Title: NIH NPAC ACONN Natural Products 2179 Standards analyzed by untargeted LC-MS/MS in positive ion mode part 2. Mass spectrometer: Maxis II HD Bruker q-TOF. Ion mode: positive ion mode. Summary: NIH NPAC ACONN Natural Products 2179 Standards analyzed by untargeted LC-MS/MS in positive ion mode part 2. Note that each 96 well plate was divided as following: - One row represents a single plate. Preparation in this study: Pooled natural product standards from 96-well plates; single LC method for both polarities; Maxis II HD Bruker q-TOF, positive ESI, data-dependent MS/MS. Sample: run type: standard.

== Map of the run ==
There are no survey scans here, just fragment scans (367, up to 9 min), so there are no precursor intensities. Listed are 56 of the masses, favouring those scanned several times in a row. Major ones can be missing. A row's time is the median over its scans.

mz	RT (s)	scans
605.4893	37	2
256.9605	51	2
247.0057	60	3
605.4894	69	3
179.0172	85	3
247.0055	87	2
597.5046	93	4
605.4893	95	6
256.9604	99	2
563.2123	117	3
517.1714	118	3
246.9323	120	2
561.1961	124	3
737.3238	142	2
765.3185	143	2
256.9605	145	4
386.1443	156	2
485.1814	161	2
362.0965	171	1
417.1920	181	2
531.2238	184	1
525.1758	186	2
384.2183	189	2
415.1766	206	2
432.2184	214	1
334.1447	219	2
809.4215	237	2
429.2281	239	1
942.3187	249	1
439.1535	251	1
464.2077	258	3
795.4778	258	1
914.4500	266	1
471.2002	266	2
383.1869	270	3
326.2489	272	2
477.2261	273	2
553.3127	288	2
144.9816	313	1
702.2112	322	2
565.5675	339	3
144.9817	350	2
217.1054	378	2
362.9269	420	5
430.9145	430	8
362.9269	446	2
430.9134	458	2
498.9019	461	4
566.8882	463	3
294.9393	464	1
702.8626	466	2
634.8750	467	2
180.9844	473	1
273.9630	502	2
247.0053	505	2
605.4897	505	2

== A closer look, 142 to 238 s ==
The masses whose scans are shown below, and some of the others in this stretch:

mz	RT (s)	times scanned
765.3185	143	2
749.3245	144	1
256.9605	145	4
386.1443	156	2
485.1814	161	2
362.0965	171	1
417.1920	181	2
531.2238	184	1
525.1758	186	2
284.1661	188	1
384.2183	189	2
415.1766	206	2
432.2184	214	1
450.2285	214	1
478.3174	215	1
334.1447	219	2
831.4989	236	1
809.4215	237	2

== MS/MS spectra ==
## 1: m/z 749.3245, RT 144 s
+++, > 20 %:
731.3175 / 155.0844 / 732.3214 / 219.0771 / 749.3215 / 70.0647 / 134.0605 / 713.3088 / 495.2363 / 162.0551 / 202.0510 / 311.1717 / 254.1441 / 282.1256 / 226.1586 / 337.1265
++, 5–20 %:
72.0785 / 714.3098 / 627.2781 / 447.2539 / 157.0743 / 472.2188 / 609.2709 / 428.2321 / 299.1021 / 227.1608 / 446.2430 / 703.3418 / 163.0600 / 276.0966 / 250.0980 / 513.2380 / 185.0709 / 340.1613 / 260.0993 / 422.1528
Ion C36H45N8O10+, likely [M+H]+ of C36H44N8O10; structure open.
Structure candidates for C36H44N8O10 [M+H]+, most likely first: CC(C)C1NC(=O)CNC(=O)C2CCCN2C(=O)C(C(O)c2c[nH]c3ccccc23)NC(=O)CNC(=O)C(C(O)c2ccc(O)cc2)NC(=O)CNC1=O (in silico) 0.13; something else 0.87

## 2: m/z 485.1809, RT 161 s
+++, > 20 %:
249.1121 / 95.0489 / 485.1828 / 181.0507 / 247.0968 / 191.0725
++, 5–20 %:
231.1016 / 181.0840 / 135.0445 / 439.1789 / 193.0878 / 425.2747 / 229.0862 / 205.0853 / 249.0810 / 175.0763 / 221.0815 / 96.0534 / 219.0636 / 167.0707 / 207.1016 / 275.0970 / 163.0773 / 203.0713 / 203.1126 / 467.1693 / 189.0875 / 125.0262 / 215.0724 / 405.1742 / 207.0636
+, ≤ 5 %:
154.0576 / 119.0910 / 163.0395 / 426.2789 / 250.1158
Ion formula C26H29O9+; adduct and structure open.

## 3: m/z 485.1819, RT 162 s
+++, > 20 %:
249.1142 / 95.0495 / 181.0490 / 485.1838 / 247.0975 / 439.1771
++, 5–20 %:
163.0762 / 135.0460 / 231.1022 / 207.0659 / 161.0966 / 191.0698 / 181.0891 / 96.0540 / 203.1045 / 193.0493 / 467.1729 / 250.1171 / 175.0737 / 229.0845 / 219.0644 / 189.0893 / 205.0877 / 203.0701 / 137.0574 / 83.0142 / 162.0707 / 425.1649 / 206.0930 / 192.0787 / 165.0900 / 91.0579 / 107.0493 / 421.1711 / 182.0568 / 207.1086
Ion formula C26H29O9+; adduct and structure open.

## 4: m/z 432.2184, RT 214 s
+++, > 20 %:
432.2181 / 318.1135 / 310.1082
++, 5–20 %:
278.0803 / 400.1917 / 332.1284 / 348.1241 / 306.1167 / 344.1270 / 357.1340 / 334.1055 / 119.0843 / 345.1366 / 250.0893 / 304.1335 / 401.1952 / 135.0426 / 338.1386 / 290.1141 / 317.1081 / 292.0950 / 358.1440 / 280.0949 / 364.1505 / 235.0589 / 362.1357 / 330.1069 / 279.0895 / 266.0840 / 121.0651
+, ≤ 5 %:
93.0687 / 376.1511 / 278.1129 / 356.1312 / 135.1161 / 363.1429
Ion formula C27H30NO4+; adduct and structure open.

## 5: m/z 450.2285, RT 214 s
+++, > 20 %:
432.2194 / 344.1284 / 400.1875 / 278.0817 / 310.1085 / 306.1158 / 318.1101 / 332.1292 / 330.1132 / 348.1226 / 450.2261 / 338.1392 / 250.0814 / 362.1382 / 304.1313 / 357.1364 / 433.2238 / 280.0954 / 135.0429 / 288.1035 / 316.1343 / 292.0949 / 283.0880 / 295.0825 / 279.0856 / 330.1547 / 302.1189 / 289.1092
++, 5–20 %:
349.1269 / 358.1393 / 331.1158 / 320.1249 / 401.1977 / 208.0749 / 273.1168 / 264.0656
Ion C27H32NO5+, likely [M+H]+ of C27H31NO5; structure open.
Structure candidates for C27H31NO5 [M+H]+, most likely first: Yaequinolone J1, COc1ccc(C2(O)c3c(ccc4c3OC(C)(CCC=C(C)C)C=C4)NC(=O)C2OC)cc1 0.17; Pesimquinolone D, C=C(C)C1CCC(C)=CC1c1ccc2c(c1O)C(O)(c1ccc(OC)cc1)C(OC)C(=O)N2 0.05; something else 0.78

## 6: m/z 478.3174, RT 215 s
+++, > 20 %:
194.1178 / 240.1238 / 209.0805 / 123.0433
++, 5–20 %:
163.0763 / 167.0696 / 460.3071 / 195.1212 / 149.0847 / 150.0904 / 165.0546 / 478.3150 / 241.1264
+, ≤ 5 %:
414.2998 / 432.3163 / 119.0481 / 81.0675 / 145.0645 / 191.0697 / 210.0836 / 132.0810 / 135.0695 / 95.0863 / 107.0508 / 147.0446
Ion C27H44NO6+, likely [M+H]+ of C27H43NO6; structure open. Likely class: Macrolide lactams.
Structure candidates for C27H43NO6 [M+H]+, most likely first: CCCC(O)CC1CCC(C)CCCCC(=O)N(C)C(Cc2ccc(OCCO)cc2)C(=O)O1 0.49; something else 0.51

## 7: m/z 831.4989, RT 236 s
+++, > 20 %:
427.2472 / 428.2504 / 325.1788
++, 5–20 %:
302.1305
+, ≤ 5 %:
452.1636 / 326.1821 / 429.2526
Ion formula C48H72NaO10+; adduct and structure open.

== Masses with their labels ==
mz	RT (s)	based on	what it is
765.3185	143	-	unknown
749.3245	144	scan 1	probably C36H44N8O10 [M+H]+
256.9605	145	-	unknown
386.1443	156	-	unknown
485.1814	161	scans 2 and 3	C26H29O9+
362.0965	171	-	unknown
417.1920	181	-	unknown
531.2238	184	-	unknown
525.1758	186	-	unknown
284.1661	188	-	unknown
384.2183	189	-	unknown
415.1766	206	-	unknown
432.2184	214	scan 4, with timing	probably [M+H-H2O]+ of the molecule that gives 450.2285 (C27H31NO5)
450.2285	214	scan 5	probably C27H31NO5 [M+H]+
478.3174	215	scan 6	probably C27H43NO6 [M+H]+
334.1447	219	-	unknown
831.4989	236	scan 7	C48H72NaO10+
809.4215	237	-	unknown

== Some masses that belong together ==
- At 214 s, 2 masses probably come from one molecule, C27H31NO5: 450.2285 [M+H]+ and 432.2184 [M+H-H2O]+.